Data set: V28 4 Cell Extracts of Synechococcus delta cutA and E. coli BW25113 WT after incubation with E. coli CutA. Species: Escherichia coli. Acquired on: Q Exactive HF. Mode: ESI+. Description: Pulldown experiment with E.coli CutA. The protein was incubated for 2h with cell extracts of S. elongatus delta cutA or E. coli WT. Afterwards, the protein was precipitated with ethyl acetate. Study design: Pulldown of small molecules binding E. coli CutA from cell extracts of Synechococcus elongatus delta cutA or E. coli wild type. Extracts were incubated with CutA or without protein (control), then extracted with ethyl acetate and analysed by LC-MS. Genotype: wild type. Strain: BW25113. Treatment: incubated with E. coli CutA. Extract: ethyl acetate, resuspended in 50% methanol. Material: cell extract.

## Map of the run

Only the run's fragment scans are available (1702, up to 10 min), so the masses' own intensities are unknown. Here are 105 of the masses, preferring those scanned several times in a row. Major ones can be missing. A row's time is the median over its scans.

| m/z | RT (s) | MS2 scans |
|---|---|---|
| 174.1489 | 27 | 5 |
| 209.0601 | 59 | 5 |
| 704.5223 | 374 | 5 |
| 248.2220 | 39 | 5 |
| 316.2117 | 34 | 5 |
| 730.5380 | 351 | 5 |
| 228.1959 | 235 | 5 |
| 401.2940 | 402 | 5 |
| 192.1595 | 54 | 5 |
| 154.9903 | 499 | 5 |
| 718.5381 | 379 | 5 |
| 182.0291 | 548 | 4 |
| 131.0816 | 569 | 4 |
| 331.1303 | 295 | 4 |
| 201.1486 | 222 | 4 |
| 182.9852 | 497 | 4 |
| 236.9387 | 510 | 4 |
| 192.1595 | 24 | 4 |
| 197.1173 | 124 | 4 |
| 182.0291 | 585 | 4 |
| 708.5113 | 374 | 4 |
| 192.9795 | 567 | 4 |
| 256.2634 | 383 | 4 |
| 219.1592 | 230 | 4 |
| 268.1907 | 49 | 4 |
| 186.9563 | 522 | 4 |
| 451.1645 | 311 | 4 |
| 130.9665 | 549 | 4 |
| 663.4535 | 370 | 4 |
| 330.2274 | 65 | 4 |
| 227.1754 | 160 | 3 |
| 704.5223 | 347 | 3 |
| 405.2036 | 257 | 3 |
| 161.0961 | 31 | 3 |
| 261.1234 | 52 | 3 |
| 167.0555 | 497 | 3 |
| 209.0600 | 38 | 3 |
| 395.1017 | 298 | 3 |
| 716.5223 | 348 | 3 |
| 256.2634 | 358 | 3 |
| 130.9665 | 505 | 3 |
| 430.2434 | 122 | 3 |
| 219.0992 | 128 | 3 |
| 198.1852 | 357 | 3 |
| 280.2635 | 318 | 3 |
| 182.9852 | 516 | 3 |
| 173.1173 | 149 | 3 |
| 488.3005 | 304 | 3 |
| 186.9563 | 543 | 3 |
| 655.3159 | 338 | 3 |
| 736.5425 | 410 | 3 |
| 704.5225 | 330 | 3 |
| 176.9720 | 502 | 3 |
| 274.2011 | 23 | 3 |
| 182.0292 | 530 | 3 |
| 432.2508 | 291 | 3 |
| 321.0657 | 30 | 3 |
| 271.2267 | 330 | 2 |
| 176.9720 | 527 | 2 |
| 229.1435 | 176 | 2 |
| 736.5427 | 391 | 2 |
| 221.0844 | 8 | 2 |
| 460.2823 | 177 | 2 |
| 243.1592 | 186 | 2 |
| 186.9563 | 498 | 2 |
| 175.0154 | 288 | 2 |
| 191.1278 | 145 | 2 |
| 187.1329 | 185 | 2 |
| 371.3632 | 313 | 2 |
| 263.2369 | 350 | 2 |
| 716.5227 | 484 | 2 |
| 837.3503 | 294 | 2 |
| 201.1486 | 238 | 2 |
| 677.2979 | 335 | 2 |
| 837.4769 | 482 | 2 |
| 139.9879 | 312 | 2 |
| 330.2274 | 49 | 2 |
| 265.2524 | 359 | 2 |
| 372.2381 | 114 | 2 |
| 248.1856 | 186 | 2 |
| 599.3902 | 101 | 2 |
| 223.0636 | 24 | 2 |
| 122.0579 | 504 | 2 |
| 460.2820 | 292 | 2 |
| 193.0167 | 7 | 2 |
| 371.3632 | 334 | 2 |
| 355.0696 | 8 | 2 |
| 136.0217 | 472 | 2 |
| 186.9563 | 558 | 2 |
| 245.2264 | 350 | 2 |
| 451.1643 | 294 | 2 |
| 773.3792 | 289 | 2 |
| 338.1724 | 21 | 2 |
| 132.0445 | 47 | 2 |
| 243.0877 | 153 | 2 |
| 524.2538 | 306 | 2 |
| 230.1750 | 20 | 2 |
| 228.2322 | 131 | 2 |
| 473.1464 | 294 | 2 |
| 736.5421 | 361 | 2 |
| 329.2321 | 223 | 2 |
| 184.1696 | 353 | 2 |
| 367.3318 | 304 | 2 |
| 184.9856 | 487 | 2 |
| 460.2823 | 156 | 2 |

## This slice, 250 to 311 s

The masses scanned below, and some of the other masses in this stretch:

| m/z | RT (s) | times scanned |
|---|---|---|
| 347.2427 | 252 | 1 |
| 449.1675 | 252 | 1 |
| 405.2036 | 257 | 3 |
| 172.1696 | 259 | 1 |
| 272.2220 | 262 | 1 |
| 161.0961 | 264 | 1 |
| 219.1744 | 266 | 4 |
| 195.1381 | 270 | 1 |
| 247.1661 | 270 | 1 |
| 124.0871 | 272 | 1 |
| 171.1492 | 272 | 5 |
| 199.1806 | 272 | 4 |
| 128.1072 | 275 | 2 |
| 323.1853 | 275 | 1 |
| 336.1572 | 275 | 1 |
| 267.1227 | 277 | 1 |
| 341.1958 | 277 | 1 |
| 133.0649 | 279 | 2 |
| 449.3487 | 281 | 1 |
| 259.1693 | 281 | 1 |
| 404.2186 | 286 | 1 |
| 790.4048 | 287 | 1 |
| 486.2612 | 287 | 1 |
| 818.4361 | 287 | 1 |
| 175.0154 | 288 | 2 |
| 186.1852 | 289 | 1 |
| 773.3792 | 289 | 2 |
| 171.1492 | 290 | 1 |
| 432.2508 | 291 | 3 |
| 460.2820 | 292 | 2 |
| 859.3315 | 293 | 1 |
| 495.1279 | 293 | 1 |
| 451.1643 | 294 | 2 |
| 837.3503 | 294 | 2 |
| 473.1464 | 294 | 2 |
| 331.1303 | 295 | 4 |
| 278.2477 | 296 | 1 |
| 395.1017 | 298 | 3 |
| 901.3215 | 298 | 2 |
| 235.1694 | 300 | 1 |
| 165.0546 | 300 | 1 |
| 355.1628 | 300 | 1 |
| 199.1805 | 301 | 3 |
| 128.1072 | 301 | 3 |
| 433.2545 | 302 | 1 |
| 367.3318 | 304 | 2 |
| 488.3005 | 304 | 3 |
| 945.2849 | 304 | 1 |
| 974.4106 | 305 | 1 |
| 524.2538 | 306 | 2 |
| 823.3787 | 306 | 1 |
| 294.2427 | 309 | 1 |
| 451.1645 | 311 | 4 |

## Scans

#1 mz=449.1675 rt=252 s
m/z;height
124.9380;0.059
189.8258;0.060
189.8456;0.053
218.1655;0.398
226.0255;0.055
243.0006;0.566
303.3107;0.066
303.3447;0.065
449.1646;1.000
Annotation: Tentative formulas, best first: C21H29N4O3S2+ 0.13. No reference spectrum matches.

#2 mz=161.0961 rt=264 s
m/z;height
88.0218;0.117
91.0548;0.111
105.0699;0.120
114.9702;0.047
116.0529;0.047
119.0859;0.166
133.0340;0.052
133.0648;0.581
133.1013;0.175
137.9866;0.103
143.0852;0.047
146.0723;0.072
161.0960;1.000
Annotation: Ion formula C11H13O+; adduct and structure open.
Assigned peaks: 91.0548: C7H7+ (loss of C4H6O); 105.0699: C8H9+ (loss of C3H4O); 119.0859: C9H11+ (loss of C2H2O); 133.0648: C9H9O+ (loss of C2H4); 133.1013: C10H13+ (loss of CO); 143.0852: C11H11+ (loss of H2O); 146.0723: C10H10O+•; 161.0960: C11H13O+ precursor

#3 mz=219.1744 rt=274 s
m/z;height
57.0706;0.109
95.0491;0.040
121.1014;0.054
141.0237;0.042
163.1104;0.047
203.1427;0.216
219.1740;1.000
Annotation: Ion formula C15H23O+; adduct and structure open. Possibly formed in the source.
Assigned peaks: 57.0706: C4H9+; 95.0491: C6H7O+; 121.1014: C9H13+ (loss of C6H10O); 203.1427: C14H19O+ (loss of CH4); 219.1740: C15H23O+ precursor

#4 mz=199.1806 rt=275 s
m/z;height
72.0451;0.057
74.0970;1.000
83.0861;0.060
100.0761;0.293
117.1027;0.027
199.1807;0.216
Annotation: Ion C11H23N2O+, likely [M+H]+ of C11H22N2O; structure open. Class: Organic carbonic acids and derivatives.
Possible structures for C11H22N2O [M+H]+ (probability): 3-cyclohexyl-1,1-diethylurea, CCN(CC)C(=O)NC1CCCCC1: 20%; other: 80%
Assigned peaks: 72.0451: C3H6NO+; 74.0970: C4H12N+; 83.0861: C6H11+; 100.0761: C5H10NO+ (loss of C6H13N); 199.1807: C11H23N2O+ precursor

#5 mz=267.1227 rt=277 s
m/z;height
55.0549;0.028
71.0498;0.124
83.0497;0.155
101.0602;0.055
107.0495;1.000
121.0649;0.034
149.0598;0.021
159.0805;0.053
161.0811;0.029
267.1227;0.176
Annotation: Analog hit: Phomopsolid B | CC=C(C)C(=O)OC1C=CC(=O)OC1C=CC(O)C(C)O | [M+H-H2O]+ | delta -12.0000 | -C. That gives C14H19O5+. The formula is firmer than the structure.
Assigned peaks: 55.0549: C4H7+; 71.0498: C4H7O+; 83.0497: C5H7O+; 101.0602: C5H9O2+; 107.0495: C7H7O+; 121.0649: C8H9O+; 149.0598: C9H9O2+; 267.1227: C14H19O5+ precursor

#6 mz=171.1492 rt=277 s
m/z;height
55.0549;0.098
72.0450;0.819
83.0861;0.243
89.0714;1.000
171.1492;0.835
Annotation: Ion C9H19N2O+, likely [M+H]+ of C9H18N2O; structure open.
Possible structures for C9H18N2O [M+H]+ (probability): 3-Cyclohexyl-1,1-dimethylurea, CN(C)C(=O)NC1CCCCC1: 28%; other: 72%
Assigned peaks: 55.0549: C4H7+; 72.0450: C3H6NO+ (loss of C6H13N); 83.0861: C6H11+ (loss of C3H8N2O); 89.0714: C3H9N2O+ (loss of C6H10); 171.1492: C9H19N2O+ precursor

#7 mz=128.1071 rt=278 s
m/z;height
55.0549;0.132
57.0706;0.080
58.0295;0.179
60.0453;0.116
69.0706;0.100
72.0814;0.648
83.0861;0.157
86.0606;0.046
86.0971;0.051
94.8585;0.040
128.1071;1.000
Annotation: Ion formula C7H14NO+; adduct and structure open.
Assigned peaks: 55.0549: C4H7+ (loss of C3H7NO); 57.0706: C4H9+ (loss of C3H5NO); 58.0295: C2H4NO+ (loss of C5H10); 60.0453: C2H6NO+ (loss of C5H8); 69.0706: C5H9+ (loss of C2H5NO); 72.0814: C4H10N+ (loss of C3H4O); 83.0861: C6H11+ (loss of CH3NO); 86.0606: C4H8NO+ (loss of C3H6); 86.0971: C5H12N+ (loss of C2H2O); 128.1071: C7H14NO+ precursor

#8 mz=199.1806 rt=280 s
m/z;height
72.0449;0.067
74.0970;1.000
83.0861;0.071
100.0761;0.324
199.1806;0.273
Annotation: Ion C11H23N2O+, likely [M+H]+ of C11H22N2O; structure open. Class: Organic carbonic acids and derivatives.
Possible structures for C11H22N2O [M+H]+ (probability): 3-cyclohexyl-1,1-diethylurea, CCN(CC)C(=O)NC1CCCCC1: 20%; other: 80%
Assigned peaks: 72.0449: C3H6NO+; 74.0970: C4H12N+; 83.0861: C6H11+; 100.0761: C5H10NO+ (loss of C6H13N); 199.1806: C11H23N2O+ precursor

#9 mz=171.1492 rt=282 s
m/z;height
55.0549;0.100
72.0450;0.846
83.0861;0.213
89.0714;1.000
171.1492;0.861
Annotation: Ion C9H19N2O+, likely [M+H]+ of C9H18N2O; structure open.
Possible structures for C9H18N2O [M+H]+ (probability): 3-Cyclohexyl-1,1-dimethylurea, CN(C)C(=O)NC1CCCCC1: 28%; other: 72%
Assigned peaks: 55.0549: C4H7+; 72.0450: C3H6NO+ (loss of C6H13N); 83.0861: C6H11+ (loss of C3H8N2O); 89.0714: C3H9N2O+ (loss of C6H10); 171.1492: C9H19N2O+ precursor

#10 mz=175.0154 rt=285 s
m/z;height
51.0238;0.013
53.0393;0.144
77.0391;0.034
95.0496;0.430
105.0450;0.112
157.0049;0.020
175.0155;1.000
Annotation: C6H7O4P, seen as [M+H]+. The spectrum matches Phenylphosphoric acid, O=P(O)(O)Oc1ccccc1 (MSI level 2). (Organic phosphoric acids and derivatives).
Assigned peaks: 53.0393: C4H5+; 77.0391: C6H5+ phenyl; 95.0496: C6H7O+ (piece *Oc1ccccc1); 157.0049: C6H6O3P+ (loss of H2O); 175.0155: C6H8O4P+ precursor

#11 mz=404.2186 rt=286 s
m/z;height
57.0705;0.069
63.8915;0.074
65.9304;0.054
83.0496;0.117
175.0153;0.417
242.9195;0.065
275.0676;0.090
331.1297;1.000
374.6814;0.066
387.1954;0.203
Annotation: Reads as metal adduct ion.

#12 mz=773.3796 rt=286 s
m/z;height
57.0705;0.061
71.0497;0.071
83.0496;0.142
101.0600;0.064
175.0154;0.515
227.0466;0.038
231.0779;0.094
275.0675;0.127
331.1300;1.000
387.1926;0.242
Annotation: Low-mass fragments fit 101.0600 C5H9O2+, 83.0496 C5H7O+, 71.0497 C4H7O+. No formula scored well. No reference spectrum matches.

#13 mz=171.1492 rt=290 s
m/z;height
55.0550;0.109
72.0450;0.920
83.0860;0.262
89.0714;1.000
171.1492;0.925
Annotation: Ion C9H19N2O+, likely [M+H]+ of C9H18N2O; structure open.
Possible structures for C9H18N2O [M+H]+ (probability): 3-Cyclohexyl-1,1-dimethylurea, CN(C)C(=O)NC1CCCCC1: 28%; other: 72%
Assigned peaks: 55.0550: C4H7+; 72.0450: C3H6NO+ (loss of C6H13N); 83.0860: C6H11+ (loss of C3H8N2O); 89.0714: C3H9N2O+ (loss of C6H10); 171.1492: C9H19N2O+ precursor

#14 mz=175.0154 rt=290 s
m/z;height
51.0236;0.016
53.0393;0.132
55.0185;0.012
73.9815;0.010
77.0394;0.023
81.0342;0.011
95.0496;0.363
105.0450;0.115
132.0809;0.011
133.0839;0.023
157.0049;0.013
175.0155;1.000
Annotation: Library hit: Phenylphosphoric acid; C6H7O4P; [M+H]+; O=P(O)(O)Oc1ccccc1. Compound class: Organic acids and derivatives / Organic phosphoric acids and derivatives.
Assigned peaks: 53.0393: C4H5+; 77.0394: C6H5+ phenyl; 95.0496: C6H7O+ (piece *Oc1ccccc1); 157.0049: C6H6O3P+ (loss of H2O); 175.0155: C6H8O4P+ precursor

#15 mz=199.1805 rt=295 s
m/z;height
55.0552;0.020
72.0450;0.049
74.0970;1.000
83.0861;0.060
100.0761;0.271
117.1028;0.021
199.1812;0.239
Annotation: Ion C11H23N2O+, likely [M+H]+ of C11H22N2O; structure open. Class: Organic carbonic acids and derivatives.
Possible structures for C11H22N2O [M+H]+ (probability): 3-cyclohexyl-1,1-diethylurea, CCN(CC)C(=O)NC1CCCCC1: 20%; other: 80%
Assigned peaks: 72.0450: C3H6NO+; 74.0970: C4H12N+; 83.0861: C6H11+; 100.0761: C5H10NO+ (loss of C6H13N); 199.1812: C11H23N2O+ precursor

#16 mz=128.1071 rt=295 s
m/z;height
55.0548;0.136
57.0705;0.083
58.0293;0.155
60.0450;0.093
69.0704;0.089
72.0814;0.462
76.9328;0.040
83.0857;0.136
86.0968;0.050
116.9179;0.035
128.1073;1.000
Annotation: Ion formula C7H14NO+; adduct and structure open.
Assigned peaks: 55.0548: C4H7+ (loss of C3H7NO); 57.0705: C4H9+ (loss of C3H5NO); 58.0293: C2H4NO+ (loss of C5H10); 60.0450: C2H6NO+ (loss of C5H8); 69.0704: C5H9+ (loss of C2H5NO); 72.0814: C4H10N+ (loss of C3H4O); 83.0857: C6H11+ (loss of CH3NO); 86.0968: C5H12N+ (loss of C2H2O); 128.1073: C7H14NO+ precursor

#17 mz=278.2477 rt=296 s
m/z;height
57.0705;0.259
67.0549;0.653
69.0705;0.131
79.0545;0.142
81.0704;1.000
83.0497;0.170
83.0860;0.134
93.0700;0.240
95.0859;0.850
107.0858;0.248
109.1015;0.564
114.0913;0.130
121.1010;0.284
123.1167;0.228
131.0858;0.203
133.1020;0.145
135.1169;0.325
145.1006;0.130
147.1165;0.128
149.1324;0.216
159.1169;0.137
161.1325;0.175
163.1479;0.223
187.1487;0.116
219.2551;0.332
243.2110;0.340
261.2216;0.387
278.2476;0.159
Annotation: Likely the lipid FA 18:3 amide (C18H31NO, [M+H]+).
Assigned peaks: 57.0705: C4H9+; 67.0549: C5H7+; 69.0705: C5H9+; 79.0545: C6H7+; 81.0704: C6H9+; 83.0497: C5H7O+; 83.0860: C6H11+; 93.0700: C7H9+; 95.0859: C7H11+; 107.0858: C8H11+; 109.1015: C8H13+; 114.0913: C6H12NO+; 121.1010: C9H13+; 123.1167: C9H15+; 131.0858: C10H11+; 133.1020: C10H13+; 135.1169: C10H15+; 145.1006: C11H13+; 147.1165: C11H15+; 149.1324: C11H17+; 161.1325: C12H17+; 163.1479: C12H19+; 243.2110: C18H27+ (loss of H2O + NH3); 261.2216: C18H29O+ (loss of NH3); 278.2476: C18H32NO+ precursor

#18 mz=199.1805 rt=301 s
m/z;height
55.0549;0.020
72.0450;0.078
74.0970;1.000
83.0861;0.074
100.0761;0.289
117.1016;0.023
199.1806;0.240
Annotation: Ion C11H23N2O+, likely [M+H]+ of C11H22N2O; structure open. Class: Organic carbonic acids and derivatives.
Possible structures for C11H22N2O [M+H]+ (probability): 3-cyclohexyl-1,1-diethylurea, CCN(CC)C(=O)NC1CCCCC1: 20%; other: 80%
Assigned peaks: 72.0450: C3H6NO+; 74.0970: C4H12N+; 83.0861: C6H11+; 100.0761: C5H10NO+ (loss of C6H13N); 199.1806: C11H23N2O+ precursor

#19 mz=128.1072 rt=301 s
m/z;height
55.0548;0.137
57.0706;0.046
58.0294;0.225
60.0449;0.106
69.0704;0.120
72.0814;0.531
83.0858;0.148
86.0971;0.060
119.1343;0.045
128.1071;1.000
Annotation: Ion formula C7H14NO+; adduct and structure open.
Assigned peaks: 55.0548: C4H7+ (loss of C3H7NO); 57.0706: C4H9+ (loss of C3H5NO); 58.0294: C2H4NO+ (loss of C5H10); 60.0449: C2H6NO+ (loss of C5H8); 69.0704: C5H9+ (loss of C2H5NO); 72.0814: C4H10N+ (loss of C3H4O); 83.0858: C6H11+ (loss of CH3NO); 86.0971: C5H12N+ (loss of C2H2O); 128.1071: C7H14NO+ precursor

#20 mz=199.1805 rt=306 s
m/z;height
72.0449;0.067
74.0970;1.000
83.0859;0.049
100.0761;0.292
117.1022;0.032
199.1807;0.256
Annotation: Ion C11H23N2O+, likely [M+H]+ of C11H22N2O; structure open. Class: Organic carbonic acids and derivatives.
Possible structures for C11H22N2O [M+H]+ (probability): 3-cyclohexyl-1,1-diethylurea, CCN(CC)C(=O)NC1CCCCC1: 20%; other: 80%
Assigned peaks: 72.0449: C3H6NO+; 74.0970: C4H12N+; 83.0859: C6H11+; 100.0761: C5H10NO+ (loss of C6H13N); 199.1807: C11H23N2O+ precursor

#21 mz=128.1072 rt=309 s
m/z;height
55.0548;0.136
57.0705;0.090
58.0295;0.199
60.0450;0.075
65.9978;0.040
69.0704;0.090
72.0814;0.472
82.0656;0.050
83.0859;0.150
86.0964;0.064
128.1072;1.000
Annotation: Ion formula C7H14NO+; adduct and structure open.
Assigned peaks: 55.0548: C4H7+ (loss of C3H7NO); 57.0705: C4H9+ (loss of C3H5NO); 58.0295: C2H4NO+ (loss of C5H10); 60.0450: C2H6NO+ (loss of C5H8); 69.0704: C5H9+ (loss of C2H5NO); 72.0814: C4H10N+ (loss of C3H4O); 82.0656: C5H8N+ (loss of C2H6O); 83.0859: C6H11+ (loss of CH3NO); 86.0964: C5H12N+ (loss of C2H2O); 128.1072: C7H14NO+ precursor

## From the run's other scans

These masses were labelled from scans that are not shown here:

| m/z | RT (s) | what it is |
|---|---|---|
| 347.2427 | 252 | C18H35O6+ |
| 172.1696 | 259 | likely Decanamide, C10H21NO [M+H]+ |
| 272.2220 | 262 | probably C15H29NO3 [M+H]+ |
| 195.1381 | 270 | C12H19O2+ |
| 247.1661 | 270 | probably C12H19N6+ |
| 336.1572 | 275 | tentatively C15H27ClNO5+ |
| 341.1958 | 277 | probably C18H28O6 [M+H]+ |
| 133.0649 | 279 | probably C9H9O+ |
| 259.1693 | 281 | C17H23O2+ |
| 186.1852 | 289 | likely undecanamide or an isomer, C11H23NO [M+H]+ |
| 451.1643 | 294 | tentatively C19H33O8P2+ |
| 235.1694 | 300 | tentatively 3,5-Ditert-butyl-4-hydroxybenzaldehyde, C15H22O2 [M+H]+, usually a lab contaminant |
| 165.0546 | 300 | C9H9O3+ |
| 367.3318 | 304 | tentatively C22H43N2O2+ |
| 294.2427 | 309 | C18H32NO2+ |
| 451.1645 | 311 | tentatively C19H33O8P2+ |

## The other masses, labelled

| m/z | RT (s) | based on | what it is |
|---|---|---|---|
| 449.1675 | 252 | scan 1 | not assigned |
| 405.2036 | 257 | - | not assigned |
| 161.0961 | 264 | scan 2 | C11H13O+ |
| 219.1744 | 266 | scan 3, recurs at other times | C15H23O+ (perhaps background, or a peak's tail) |
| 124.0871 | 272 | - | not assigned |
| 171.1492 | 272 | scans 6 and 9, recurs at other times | probably C9H18N2O [M+H]+ (perhaps background, or a peak's tail) |
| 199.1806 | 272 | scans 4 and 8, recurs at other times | probably C11H22N2O [M+H]+ (perhaps background, or a peak's tail) |
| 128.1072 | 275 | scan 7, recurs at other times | C7H14NO+ (perhaps background, or a peak's tail) |
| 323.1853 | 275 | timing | probably [M+H-H2O]+ of the molecule that gives 341.1958 (C18H28O6) |
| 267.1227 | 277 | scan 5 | C14H19O5+ |
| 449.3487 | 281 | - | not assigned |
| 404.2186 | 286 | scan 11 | probably a metal adduct ion |
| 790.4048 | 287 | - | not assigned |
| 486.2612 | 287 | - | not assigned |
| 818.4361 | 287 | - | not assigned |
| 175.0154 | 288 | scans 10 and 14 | putatively Phenylphosphoric acid, C6H7O4P [M+H]+ |
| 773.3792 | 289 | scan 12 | not assigned |
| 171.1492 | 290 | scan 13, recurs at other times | probably C9H18N2O [M+H]+ (perhaps background, or a peak's tail) |
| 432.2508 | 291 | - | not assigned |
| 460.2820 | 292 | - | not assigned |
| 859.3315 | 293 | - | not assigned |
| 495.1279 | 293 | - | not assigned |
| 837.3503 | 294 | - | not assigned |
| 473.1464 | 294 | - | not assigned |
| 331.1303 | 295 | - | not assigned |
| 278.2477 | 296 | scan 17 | likely FA 18:3 amide, C18H31NO [M+H]+ |
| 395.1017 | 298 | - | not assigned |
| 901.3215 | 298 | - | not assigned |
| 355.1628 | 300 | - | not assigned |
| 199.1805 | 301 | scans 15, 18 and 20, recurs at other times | probably C11H22N2O [M+H]+ (perhaps background, or a peak's tail) |
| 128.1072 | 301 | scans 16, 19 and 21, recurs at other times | C7H14NO+ (perhaps background, or a peak's tail) |
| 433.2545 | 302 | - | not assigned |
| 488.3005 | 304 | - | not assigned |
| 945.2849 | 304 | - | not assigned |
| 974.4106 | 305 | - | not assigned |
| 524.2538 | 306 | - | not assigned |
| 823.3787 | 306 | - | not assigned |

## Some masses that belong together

- At 277 s, 2 masses probably come from one molecule, C18H28O6: 341.1958 [M+H]+ and 323.1853 [M+H-H2O]+.